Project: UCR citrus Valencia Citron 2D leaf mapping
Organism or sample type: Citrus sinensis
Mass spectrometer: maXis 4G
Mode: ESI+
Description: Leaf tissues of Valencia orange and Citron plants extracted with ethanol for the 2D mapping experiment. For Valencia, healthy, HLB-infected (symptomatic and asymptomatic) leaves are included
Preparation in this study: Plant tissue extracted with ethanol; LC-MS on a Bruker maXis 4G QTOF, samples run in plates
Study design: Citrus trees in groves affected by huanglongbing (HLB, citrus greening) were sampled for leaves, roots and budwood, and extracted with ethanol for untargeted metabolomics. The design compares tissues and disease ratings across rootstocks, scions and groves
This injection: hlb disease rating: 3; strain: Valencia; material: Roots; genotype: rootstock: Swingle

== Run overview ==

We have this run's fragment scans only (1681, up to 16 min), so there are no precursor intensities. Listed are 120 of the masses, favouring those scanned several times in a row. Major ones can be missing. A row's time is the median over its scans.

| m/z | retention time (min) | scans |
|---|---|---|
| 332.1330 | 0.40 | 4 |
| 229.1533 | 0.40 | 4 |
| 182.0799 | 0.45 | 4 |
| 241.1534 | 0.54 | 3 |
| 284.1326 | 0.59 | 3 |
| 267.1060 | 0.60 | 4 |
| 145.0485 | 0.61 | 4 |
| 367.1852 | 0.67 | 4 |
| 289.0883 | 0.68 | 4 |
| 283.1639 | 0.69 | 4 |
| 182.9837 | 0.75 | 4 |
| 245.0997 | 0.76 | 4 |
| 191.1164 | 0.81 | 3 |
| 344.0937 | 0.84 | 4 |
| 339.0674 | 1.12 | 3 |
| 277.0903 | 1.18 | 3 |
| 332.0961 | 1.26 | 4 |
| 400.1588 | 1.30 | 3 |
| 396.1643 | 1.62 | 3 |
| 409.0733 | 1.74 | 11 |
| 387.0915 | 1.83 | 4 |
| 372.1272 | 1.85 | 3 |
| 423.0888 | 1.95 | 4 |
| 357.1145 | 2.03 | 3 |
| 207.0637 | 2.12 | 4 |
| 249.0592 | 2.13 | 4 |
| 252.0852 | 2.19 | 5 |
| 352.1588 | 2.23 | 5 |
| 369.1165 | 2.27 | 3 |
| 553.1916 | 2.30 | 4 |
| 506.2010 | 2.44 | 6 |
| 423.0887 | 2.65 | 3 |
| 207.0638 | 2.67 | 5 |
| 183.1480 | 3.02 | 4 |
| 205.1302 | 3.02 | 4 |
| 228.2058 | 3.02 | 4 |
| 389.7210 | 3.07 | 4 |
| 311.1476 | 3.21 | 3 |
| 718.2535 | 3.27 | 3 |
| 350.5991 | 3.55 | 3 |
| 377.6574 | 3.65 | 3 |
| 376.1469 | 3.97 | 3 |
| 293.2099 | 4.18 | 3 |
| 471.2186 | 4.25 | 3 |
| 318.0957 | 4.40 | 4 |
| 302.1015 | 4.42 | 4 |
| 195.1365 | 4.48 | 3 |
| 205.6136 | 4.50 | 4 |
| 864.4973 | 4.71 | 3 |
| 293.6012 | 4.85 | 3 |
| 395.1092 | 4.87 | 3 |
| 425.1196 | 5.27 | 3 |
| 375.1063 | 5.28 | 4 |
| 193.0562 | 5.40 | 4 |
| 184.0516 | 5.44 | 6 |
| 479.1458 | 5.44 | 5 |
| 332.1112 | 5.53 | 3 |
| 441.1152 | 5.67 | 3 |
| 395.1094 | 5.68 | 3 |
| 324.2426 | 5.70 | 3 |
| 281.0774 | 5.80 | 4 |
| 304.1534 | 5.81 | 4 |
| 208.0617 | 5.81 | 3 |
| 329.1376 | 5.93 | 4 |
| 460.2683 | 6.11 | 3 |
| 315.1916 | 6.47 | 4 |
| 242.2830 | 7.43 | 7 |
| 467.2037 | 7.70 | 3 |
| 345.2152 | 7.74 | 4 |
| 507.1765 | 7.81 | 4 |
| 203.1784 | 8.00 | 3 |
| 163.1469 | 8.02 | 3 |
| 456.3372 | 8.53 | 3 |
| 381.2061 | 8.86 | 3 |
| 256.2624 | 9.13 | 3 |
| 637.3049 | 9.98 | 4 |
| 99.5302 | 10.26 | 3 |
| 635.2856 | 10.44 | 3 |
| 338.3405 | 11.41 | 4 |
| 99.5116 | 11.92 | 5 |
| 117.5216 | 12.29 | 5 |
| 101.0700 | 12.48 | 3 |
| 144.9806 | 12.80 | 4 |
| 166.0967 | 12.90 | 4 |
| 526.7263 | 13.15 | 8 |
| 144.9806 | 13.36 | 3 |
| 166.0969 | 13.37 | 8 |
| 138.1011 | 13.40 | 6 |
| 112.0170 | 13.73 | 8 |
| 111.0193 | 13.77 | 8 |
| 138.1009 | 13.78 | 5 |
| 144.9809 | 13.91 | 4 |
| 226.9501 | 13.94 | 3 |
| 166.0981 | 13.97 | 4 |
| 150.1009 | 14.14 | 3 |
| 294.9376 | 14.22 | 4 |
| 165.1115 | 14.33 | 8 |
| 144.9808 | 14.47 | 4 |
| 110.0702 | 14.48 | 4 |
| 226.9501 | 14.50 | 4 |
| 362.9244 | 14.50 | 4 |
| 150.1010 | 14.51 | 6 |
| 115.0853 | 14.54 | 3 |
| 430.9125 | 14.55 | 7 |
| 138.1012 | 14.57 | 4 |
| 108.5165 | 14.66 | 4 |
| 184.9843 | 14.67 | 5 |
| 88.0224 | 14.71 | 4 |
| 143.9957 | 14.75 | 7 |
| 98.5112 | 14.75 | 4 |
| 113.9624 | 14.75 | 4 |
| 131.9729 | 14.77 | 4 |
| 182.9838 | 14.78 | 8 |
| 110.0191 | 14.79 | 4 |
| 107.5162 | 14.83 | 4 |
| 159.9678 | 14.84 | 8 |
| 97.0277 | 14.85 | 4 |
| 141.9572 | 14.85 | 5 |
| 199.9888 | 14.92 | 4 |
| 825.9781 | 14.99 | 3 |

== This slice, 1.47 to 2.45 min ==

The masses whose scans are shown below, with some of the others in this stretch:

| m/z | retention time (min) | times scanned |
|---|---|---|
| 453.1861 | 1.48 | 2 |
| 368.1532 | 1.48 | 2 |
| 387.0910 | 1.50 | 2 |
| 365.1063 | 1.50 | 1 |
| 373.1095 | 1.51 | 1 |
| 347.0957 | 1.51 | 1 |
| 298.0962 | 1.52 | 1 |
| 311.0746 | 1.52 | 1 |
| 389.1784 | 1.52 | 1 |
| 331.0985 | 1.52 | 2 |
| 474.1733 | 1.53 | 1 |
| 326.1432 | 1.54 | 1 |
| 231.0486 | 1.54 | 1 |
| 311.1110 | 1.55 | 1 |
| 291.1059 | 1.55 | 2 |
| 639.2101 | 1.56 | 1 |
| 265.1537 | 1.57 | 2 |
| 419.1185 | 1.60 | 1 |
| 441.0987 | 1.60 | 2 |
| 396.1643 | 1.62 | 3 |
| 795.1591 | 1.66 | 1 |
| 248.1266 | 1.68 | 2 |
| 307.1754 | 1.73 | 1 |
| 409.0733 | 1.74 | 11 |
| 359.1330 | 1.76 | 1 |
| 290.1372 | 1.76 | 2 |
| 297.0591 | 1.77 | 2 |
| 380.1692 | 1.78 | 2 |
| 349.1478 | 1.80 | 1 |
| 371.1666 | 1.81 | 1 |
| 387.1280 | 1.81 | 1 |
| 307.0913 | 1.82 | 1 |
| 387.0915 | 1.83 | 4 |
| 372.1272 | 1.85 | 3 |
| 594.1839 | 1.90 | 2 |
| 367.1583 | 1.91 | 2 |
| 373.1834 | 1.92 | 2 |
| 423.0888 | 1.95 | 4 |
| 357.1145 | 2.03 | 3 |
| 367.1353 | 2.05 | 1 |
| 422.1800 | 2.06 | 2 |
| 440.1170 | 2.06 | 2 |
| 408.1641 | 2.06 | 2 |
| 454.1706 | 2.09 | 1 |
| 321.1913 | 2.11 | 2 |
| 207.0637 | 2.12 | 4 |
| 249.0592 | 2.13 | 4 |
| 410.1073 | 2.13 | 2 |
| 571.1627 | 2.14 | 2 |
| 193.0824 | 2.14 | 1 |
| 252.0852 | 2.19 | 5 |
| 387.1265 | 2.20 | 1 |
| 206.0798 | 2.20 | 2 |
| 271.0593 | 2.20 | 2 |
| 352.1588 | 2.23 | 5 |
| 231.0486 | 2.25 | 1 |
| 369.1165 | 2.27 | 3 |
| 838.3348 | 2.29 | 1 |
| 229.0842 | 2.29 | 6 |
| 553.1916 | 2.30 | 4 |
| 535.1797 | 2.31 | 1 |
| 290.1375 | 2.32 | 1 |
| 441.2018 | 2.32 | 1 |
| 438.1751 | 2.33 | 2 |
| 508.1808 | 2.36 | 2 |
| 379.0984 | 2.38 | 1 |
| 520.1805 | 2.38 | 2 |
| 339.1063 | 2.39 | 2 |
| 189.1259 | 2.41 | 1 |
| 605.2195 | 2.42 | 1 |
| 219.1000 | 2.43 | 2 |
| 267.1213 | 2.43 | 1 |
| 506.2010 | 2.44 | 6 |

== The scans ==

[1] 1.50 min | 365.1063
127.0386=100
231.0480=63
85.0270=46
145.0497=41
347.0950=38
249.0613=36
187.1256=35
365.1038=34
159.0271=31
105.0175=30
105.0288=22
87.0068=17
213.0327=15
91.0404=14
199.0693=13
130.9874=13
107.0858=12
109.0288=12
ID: Best ion formula, uncertain: C14H21O11+. Confidence 0.73.
Assigned peaks: 365.1038 C14H21O11+ (precursor); 347.0950 C14H19O10+ (H2O lost); 231.0480 C9H11O7+; 159.0271 C6H7O5+; 145.0497 C6H9O4+; 127.0386 C6H7O3+; 109.0288 C6H5O2+; 107.0858 C8H11+; 105.0175 C3H5O4+; 87.0068 C3H3O3+; 85.0270 C4H5O2+

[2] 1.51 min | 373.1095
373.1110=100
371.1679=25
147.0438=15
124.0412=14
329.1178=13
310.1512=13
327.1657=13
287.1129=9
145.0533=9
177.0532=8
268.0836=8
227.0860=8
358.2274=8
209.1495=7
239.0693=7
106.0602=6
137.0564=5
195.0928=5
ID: Best ion formula, uncertain: C14H22NaO10+. This scan alone may not settle the call.

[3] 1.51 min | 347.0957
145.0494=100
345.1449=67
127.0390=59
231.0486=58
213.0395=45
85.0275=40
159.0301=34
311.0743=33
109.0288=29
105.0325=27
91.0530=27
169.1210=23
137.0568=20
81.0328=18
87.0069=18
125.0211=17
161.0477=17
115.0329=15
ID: Precursor loses 2 H2O to 311.0743. Small ions: 109.0288 C6H5O2+, 87.0069 C3H3O3+.

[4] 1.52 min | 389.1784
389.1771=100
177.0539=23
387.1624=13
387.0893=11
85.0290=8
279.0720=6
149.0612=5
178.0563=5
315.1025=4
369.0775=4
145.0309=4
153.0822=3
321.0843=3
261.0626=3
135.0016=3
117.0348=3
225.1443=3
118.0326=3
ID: Small ions: 85.0290 C4H5O2+.

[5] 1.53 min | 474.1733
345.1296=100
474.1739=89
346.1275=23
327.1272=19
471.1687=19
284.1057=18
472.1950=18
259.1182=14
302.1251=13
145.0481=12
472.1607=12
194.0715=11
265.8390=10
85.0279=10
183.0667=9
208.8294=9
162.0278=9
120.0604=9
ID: Tentatively Folinic acid, Nc1nc(=O)c2c([nH]1)NCC(CNc1ccc(C(=O)NC(CCC(=O)O)C(=O)O)cc1)N2C=O (C20H23N7O7, [M+H]+). This scan alone may not settle the call. Confidence 0.52.
Ranked candidates for C20H23N7O7 [M+H]+: Folinic acid, Nc1nc(=O)c2c([nH]1)NCC(CNc1ccc(C(=O)NC(CCC(=O)O)C(=O)O)cc1)N2C=O, p=0.52; CN1C(=O)c2nc(N)nc(=O)n2CC1CNc1ccc(C(=O)NC(CCC(=O)O)C(=O)O)cc1, p=0.03; something else, p=0.45
Assigned peaks: 474.1739 C20H24N7O7+ (precursor); 345.1296 C15H17N6O4+; 327.1272 C13H19N4O6+; 162.0278 C7H4N3O2+; 145.0481 C6H9O4+; 85.0279 C4H5O2+

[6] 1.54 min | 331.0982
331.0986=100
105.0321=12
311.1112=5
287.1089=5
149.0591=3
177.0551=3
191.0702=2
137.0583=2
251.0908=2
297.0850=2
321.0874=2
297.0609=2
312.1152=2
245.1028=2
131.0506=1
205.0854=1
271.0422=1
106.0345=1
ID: Best ion formula, uncertain: C12H20NaO9+. Another ion of the same compound would help confirm this. Confidence 0.73.
Assigned peaks: 331.0986 C12H20NaO9+ (precursor); 287.1089 C11H20NaO7+ (CO2 lost); 271.0422 C9H12NaO8+ (C3H8O lost); 191.0702 C11H11O3+; 149.0591 C9H9O2+; 137.0583 C8H9O2+; 105.0321 C7H5O+

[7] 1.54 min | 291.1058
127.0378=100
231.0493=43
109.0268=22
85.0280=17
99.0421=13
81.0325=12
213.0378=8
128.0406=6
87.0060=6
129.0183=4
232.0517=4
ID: The ion is C12H19O8+. Confidence 1.00. Likely class: Organooxygen compounds.
Ranked candidates for C12H20O9 [M+H-H2O]+: CC(C)OC1OC(COC(=O)CC(=O)O)C(O)C(O)C1O (in silico), p=0.18; something else, p=0.82
Assigned peaks: 231.0493 C9H11O7+ (C3H8O lost); 213.0378 C9H9O6+; 129.0183 C5H5O4+; 127.0378 C6H7O3+; 109.0268 C6H5O2+; 99.0421 C5H7O2+; 87.0060 C3H3O3+; 85.0280 C4H5O2+; 81.0325 C5H5O+

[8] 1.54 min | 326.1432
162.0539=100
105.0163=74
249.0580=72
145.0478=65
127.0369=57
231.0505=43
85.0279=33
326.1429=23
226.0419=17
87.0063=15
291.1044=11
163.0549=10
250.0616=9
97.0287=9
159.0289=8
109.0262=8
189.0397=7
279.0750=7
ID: The ion is C12H24NO9+. Confidence 0.99. Likely class: Organooxygen compounds.
Assigned peaks: 326.1429 C12H24NO9+ (precursor); 291.1044 C12H19O8+ (H2O + NH3 lost); 249.0580 C9H13O8+; 231.0505 C9H11O7+; 162.0539 C9H8NO2+; 159.0289 C6H7O5+; 145.0478 C6H9O4+; 127.0369 C6H7O3+; 109.0262 C6H5O2+; 105.0163 C3H5O4+; 97.0287 C5H5O2+; 87.0063 C3H3O3+; 85.0279 C4H5O2+

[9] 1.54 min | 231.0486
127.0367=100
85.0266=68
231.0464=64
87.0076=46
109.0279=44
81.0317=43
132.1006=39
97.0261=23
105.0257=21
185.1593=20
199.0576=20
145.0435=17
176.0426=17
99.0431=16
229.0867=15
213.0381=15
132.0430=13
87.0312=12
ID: Best ion formula, uncertain: C9H11O7+. This scan alone may not settle the call. Confidence 0.86.
Assigned peaks: 231.0464 C9H11O7+ (precursor); 213.0381 C9H9O6+ (H2O lost); 127.0367 C6H7O3+; 109.0279 C6H5O2+; 99.0431 C5H7O2+; 87.0076 C3H3O3+; 85.0266 C4H5O2+; 81.0317 C5H5O+

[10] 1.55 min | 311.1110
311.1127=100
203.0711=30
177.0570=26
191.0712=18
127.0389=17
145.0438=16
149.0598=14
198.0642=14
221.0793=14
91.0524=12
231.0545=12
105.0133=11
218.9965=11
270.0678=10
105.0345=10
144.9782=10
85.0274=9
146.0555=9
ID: Best ion formula, uncertain: C15H19O7+. This scan alone may not settle the call.

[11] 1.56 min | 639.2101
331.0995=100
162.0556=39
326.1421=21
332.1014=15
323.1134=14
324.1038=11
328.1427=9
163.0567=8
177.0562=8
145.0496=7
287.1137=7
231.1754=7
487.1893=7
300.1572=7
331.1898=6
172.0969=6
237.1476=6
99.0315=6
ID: C24H40NaO18+; most likely C12H20O9 as [2M+Na]+. No structure assigned. Another ion of the same compound would help confirm this. Confidence 0.92.
Assigned peaks: 331.1898 C20H27O4+; 323.1134 C16H19O7+; 237.1476 C14H21O3+; 145.0496 C6H9O4+

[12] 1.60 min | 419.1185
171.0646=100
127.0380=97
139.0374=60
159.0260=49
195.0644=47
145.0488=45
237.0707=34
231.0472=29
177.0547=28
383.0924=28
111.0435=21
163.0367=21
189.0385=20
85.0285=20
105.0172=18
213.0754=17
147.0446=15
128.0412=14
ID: C17H23O12+; most likely C17H22O12 as [M+H]+. No structure assigned. Confidence 0.93. Likely class: Organooxygen compounds.
Ranked candidates for C17H22O12 [M+H]+: COc1cc(OC2OC(COC(=O)CC(=O)O)C(O)C(O)C2O)cc(OC)c1O (in silico), p=0.13; COc1cc(OC2OC(COC(=O)CC(=O)O)C(O)C(O)C2O)cc(O)c1OC (in silico), p=0.06; something else, p=0.81
Assigned peaks: 383.0924 C17H19O10+ (2 H2O lost); 231.0472 C9H11O7+; 213.0754 C10H13O5+; 195.0644 C10H11O4+; 189.0385 C7H9O6+; 177.0547 C10H9O3+; 171.0646 C8H11O4+; 163.0367 C9H7O3+; 145.0488 C6H9O4+; 139.0374 C7H7O3+; 127.0380 C6H7O3+; 111.0435 C6H7O2+; 105.0172 C3H5O4+; 85.0285 C4H5O2+

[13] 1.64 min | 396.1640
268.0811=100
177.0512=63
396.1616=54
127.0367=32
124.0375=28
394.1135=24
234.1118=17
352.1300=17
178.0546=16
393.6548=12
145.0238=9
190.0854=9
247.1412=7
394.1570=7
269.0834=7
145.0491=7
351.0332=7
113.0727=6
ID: C19H26NO8+; most likely C19H25NO8 as [M+H]+. No structure assigned. This scan alone may not settle the call. Confidence 0.82.
Assigned peaks: 396.1616 C19H26NO8+ (precursor); 268.0811 C12H14NO6+; 234.1118 C13H16NO3+; 190.0854 C11H12NO2+; 145.0491 C6H9O4+; 127.0367 C6H7O3+; 124.0375 C6H6NO2+

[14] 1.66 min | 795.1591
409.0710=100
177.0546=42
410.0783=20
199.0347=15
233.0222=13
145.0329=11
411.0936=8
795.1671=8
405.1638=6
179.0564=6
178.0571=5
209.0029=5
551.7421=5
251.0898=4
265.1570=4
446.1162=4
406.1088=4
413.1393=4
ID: The ion is C32H36NaO22+. Confidence 0.97. Likely class: Organooxygen compounds.
Assigned peaks: 251.0898 C13H15O5+; 209.0029 C7H6NaO6+; 199.0347 C10H8NaO3+; 177.0546 C10H9O3+

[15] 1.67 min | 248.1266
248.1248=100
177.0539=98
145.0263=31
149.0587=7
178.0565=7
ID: The ion is C14H18NO3+. Confidence 1.00. Likely class: Cinnamic acids and derivatives.
Assigned peaks: 248.1248 C14H18NO3+ (precursor); 177.0539 C10H9O3+ (C4H9N lost); 149.0587 C9H9O2+ (C5H9NO lost); 145.0263 C9H5O2+

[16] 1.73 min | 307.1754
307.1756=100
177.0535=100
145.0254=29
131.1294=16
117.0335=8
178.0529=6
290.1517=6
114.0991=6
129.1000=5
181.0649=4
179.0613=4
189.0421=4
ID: C15H23N4O3+; most likely C15H22N4O3 as [M+H]+. No structure assigned. Confidence 0.97. Likely class: Cinnamic acids and derivatives.
Ranked candidates for C15H22N4O3 [M+H]+: Feruloyl agmatine, COc1cc(C=CC(=O)NCCCCNC(=N)N)ccc1O, p=0.32; something else, p=0.68
Assigned peaks: 307.1756 C15H23N4O3+ (precursor); 181.0649 C13H9O+; 177.0535 C10H9O3+; 129.1000 C6H13N2O+; 117.0335 C8H5O+

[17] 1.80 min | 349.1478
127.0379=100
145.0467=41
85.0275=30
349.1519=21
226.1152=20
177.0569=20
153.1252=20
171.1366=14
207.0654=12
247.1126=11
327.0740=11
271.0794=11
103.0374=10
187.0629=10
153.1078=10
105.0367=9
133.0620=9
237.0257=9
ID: Small ions: 103.0374 C4H7O3+.

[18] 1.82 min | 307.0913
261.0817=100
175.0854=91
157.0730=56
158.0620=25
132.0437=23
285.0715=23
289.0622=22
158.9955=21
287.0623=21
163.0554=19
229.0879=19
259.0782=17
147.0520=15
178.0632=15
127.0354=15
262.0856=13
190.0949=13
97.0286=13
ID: The ion is C14H15N2O6+. This scan alone may not settle the call.

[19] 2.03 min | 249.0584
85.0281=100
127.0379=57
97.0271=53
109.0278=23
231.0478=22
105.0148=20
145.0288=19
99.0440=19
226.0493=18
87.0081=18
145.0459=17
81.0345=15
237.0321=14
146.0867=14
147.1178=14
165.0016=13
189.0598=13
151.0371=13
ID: [M+H-H2O]+ of C9H14O9; a weak lead is O=C(O)CC(=O)OCC1OC(O)C(O)C(O)C1O or something close to it. This scan alone may not settle the call. Confidence 0.52.
Assigned peaks: 231.0478 C9H11O7+ (H2O lost); 165.0016 C4H5O7+ (C5H8O lost); 151.0371 C8H7O3+; 127.0379 C6H7O3+; 109.0278 C6H5O2+; 99.0440 C5H7O2+; 97.0271 C5H5O2+; 87.0081 C3H3O3+; 85.0281 C4H5O2+; 81.0345 C5H5O+

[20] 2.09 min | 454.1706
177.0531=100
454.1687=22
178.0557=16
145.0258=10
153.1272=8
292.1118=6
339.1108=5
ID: The ion is C21H28NO10+. This scan alone may not settle the call. Confidence 0.90.
Assigned peaks: 454.1687 C21H28NO10+ (precursor); 177.0531 C10H9O3+; 153.1272 C10H17O+

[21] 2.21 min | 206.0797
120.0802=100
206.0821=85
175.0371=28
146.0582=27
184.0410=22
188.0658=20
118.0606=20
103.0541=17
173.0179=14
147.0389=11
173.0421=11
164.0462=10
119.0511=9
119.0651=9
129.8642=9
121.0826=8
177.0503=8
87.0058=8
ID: Precursor loses CH5N to 175.0371, C2H4O2 to 146.0582. Candidate ion formulas, none certain: C11H12NO3+ 0.82. If right, neutral C11H11NO3, [M+H]+. Assuming C11H12NO3+: assigned product ions: 175.0371 C10H7O3+, 146.0582 C9H8NO+, 120.0802 C8H10N+, 103.0541 C8H7+, 87.0058 C3H3O3+.

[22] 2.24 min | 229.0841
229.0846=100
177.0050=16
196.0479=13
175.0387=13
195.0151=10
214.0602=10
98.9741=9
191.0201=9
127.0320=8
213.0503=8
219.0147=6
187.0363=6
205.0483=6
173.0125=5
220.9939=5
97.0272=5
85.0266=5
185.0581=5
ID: The ion is C14H13O3+. This scan alone may not settle the call.

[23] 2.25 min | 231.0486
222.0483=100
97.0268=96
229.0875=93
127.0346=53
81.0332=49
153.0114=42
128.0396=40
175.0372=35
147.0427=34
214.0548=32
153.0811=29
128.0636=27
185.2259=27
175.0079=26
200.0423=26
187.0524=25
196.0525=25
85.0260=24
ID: Best ion formula, uncertain: C9H11O7+. Another ion of the same compound would help confirm this.

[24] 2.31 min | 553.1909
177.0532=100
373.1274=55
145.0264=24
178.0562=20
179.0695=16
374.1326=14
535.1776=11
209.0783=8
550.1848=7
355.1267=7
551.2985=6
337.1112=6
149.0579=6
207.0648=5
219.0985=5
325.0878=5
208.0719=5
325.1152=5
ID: C26H33O13+; most likely C26H32O13 as [M+H]+. No structure assigned. Confidence 0.90.
Assigned peaks: 535.1776 C26H31O12+ (H2O lost); 373.1274 C20H21O7+; 337.1112 C13H21O10+; 325.0878 C15H17O8+; 219.0985 C13H15O3+; 209.0783 C11H13O4+; 207.0648 C11H11O4+; 179.0695 C10H11O3+; 177.0532 C10H9O3+; 149.0579 C9H9O2+; 145.0264 C9H5O2+

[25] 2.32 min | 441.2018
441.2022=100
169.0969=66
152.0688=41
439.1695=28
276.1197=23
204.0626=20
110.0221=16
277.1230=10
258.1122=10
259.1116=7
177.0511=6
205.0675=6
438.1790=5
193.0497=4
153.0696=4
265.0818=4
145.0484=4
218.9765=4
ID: C24H29N2O6+; most likely C24H28N2O6 as [M+H]+. No structure assigned. This scan alone may not settle the call. Confidence 0.71.
Assigned peaks: 441.2022 C24H29N2O6+ (precursor); 276.1197 C15H18NO4+; 259.1116 C19H15O+; 258.1122 C15H16NO3+; 204.0626 C11H10NO3+; 193.0497 C10H9O4+; 169.0969 C8H13N2O2+; 152.0688 C8H10NO2+; 145.0484 C6H9O4+; 110.0221 C5H4NO2+

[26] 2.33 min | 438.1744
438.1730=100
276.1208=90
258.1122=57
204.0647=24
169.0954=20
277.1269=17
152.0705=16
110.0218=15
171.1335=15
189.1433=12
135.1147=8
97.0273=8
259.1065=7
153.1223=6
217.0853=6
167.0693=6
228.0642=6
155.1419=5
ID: C21H28NO9+; most likely C21H27NO9 as [M+H]+. No structure assigned. This scan alone may not settle the call. Confidence 0.77.
Assigned peaks: 438.1730 C21H28NO9+ (precursor); 276.1208 C15H18NO4+; 258.1122 C15H16NO3+; 228.0642 C13H10NO3+; 217.0853 C13H13O3+; 204.0647 C11H10NO3+; 167.0693 C9H11O3+; 155.1419 C10H19O+; 152.0705 C8H10NO2+; 135.1147 C10H15+; 110.0218 C5H4NO2+; 97.0273 C5H5O2+

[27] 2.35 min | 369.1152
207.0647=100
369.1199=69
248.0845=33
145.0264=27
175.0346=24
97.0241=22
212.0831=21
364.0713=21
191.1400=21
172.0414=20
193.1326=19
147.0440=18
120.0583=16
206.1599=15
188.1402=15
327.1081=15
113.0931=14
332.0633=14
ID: Unknown.

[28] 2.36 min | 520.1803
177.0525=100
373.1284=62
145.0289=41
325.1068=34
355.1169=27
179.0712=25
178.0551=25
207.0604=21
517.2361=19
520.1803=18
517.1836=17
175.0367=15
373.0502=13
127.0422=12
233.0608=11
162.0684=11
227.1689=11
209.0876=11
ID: C25H30NO11+; most likely C25H29NO11 as [M+H]+. No structure assigned. Confidence 0.90. Likely class: Carboxylic acids and derivatives. This scan alone may not settle the call.
Ranked candidates for C25H29NO11 [M+H]+: COc1cc(C(O)C(CO)Oc2ccc(C=CC(=O)NC(CCC(=O)O)C(=O)O)cc2OC)ccc1O (in silico), p=0.19; something else, p=0.81
Assigned peaks: 520.1803 C25H30NO11+ (precursor); 373.0502 C18H13O9+; 355.1169 C20H19O6+; 325.1068 C19H17O5+; 177.0525 C10H9O3+; 175.0367 C10H7O3+; 145.0289 C9H5O2+

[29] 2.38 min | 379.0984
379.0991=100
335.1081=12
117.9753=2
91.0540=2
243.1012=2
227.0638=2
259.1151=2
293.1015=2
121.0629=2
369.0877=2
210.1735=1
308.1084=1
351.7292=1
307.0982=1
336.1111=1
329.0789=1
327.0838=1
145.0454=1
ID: C16H20NaO9+; most likely C16H20O9 as [M+Na]+. No structure assigned. Another ion of the same compound would help confirm this. Confidence 0.74.
Assigned peaks: 335.1081 C15H20NaO7+ (CO2 lost); 293.1015 C15H17O6+ (CH3NaO3 lost); 243.1012 C15H15O3+; 145.0454 C4H10NaO4+; 91.0540 C7H7+

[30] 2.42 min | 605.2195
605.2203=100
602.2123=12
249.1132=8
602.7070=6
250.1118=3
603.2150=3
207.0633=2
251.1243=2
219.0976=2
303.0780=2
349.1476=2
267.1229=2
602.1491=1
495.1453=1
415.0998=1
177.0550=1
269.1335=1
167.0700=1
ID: Best ion formula, uncertain: C28H38NaO13+.

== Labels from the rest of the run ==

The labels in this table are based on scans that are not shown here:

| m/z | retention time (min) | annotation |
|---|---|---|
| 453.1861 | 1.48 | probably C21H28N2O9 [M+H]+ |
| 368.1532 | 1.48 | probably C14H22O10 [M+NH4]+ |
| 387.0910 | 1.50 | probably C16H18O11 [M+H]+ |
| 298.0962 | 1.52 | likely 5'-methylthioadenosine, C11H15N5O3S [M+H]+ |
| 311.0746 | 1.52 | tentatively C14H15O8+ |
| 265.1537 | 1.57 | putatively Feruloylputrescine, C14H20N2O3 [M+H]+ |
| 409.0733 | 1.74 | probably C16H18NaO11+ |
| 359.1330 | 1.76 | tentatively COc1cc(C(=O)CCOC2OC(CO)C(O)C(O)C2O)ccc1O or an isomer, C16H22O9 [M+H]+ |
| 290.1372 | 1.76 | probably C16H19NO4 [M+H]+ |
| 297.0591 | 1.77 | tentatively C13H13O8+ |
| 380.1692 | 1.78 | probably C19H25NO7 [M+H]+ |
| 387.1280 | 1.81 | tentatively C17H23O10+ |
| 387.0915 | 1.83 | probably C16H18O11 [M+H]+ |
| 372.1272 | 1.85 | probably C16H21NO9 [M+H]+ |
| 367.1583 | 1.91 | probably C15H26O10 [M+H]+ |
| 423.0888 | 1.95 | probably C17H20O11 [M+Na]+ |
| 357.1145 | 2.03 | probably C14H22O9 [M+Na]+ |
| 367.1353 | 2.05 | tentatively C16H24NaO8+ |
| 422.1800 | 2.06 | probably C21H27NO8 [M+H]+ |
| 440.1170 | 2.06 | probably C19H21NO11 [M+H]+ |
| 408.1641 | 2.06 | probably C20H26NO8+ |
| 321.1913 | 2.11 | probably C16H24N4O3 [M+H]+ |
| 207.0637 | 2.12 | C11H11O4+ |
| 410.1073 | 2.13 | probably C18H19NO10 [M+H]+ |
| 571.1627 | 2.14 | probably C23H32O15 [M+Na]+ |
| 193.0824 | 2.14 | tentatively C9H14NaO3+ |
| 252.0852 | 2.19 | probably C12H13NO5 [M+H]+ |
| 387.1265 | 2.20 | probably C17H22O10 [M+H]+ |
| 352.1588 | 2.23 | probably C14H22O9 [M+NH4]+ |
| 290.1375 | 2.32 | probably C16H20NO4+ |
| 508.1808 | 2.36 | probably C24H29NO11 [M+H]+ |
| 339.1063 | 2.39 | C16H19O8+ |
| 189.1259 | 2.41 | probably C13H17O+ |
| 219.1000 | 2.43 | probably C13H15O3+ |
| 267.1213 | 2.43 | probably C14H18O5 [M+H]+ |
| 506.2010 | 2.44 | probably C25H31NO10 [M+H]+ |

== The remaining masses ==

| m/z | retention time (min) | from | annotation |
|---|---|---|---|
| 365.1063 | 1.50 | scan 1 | tentatively C14H21O11+ |
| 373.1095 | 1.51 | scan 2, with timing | probably [M+Na]+ of the molecule that gives 368.1532 (C14H22O10) |
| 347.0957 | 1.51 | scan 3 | unlabelled |
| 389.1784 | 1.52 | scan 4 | unlabelled |
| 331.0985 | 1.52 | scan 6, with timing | probably [M+Na]+ of the molecule that gives 639.2101 (C12H20O9) |
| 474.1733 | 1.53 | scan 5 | tentatively Folinic acid, C20H23N7O7 [M+H]+ |
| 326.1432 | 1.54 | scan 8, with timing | probably [M+NH4]+ of the molecule that gives 639.2101 (C12H20O9) |
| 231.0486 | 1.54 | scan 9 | tentatively C9H11O7+ |
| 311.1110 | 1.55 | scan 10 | tentatively C15H19O7+ |
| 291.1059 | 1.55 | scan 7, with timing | probably [M+H-H2O]+ of the molecule that gives 639.2101 (C12H20O9) |
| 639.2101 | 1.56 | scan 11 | probably C12H20O9 [2M+Na]+ |
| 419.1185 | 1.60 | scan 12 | probably C17H22O12 [M+H]+ |
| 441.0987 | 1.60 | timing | probably [M+Na]+ of the molecule that gives 419.1185 (C17H22O12) |
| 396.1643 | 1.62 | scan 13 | probably C19H25NO8 [M+H]+ |
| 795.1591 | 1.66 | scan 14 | C32H36NaO22+ |
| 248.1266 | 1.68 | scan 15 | C14H18NO3+ |
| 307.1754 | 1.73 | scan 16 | probably C15H22N4O3 [M+H]+ |
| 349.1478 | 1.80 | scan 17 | unlabelled |
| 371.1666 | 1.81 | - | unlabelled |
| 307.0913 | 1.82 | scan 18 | probably C14H15N2O6+ |
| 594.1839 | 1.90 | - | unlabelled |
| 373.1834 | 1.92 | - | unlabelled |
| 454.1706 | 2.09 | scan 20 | probably C21H28NO10+ |
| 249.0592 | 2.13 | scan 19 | tentatively O=C(O)CC(=O)OCC1OC(O)C(O)C(O)C1O or an isomer, C9H14O9 [M+H-H2O]+ |
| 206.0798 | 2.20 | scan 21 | unlabelled |
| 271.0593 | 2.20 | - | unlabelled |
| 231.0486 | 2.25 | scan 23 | tentatively C9H11O7+ |
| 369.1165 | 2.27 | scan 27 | unlabelled |
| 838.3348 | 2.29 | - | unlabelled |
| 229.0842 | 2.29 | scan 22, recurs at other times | probably C14H13O3+ (perhaps background, or a peak's tail) |
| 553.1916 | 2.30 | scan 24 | probably C26H32O13 [M+H]+ |
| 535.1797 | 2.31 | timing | probably [M+H-H2O]+ of the molecule that gives 553.1916 (C26H32O13) |
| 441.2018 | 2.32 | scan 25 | probably C24H28N2O6 [M+H]+ |
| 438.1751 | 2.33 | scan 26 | probably C21H27NO9 [M+H]+ |
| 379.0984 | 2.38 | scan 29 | probably C16H20O9 [M+Na]+ |
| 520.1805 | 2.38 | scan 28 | probably C25H29NO11 [M+H]+ |
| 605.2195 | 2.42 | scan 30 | tentatively C28H38NaO13+ |

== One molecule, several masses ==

- At 1.48 min, 2 masses probably come from one molecule, C14H22O10: 368.1532 [M+NH4]+ and 373.1095 [M+Na]+.
- At 1.56 min, 4 masses probably come from one molecule, C12H20O9: 639.2101 [2M+Na]+, 331.0985 [M+Na]+, 326.1432 [M+NH4]+ and 291.1059 [M+H-H2O]+.
- At 1.60 min, 2 masses probably come from one molecule, C17H22O12: 419.1185 [M+H]+ and 441.0987 [M+Na]+.
- At 2.30 min, 2 masses probably come from one molecule, C26H32O13: 553.1916 [M+H]+ and 535.1797 [M+H-H2O]+.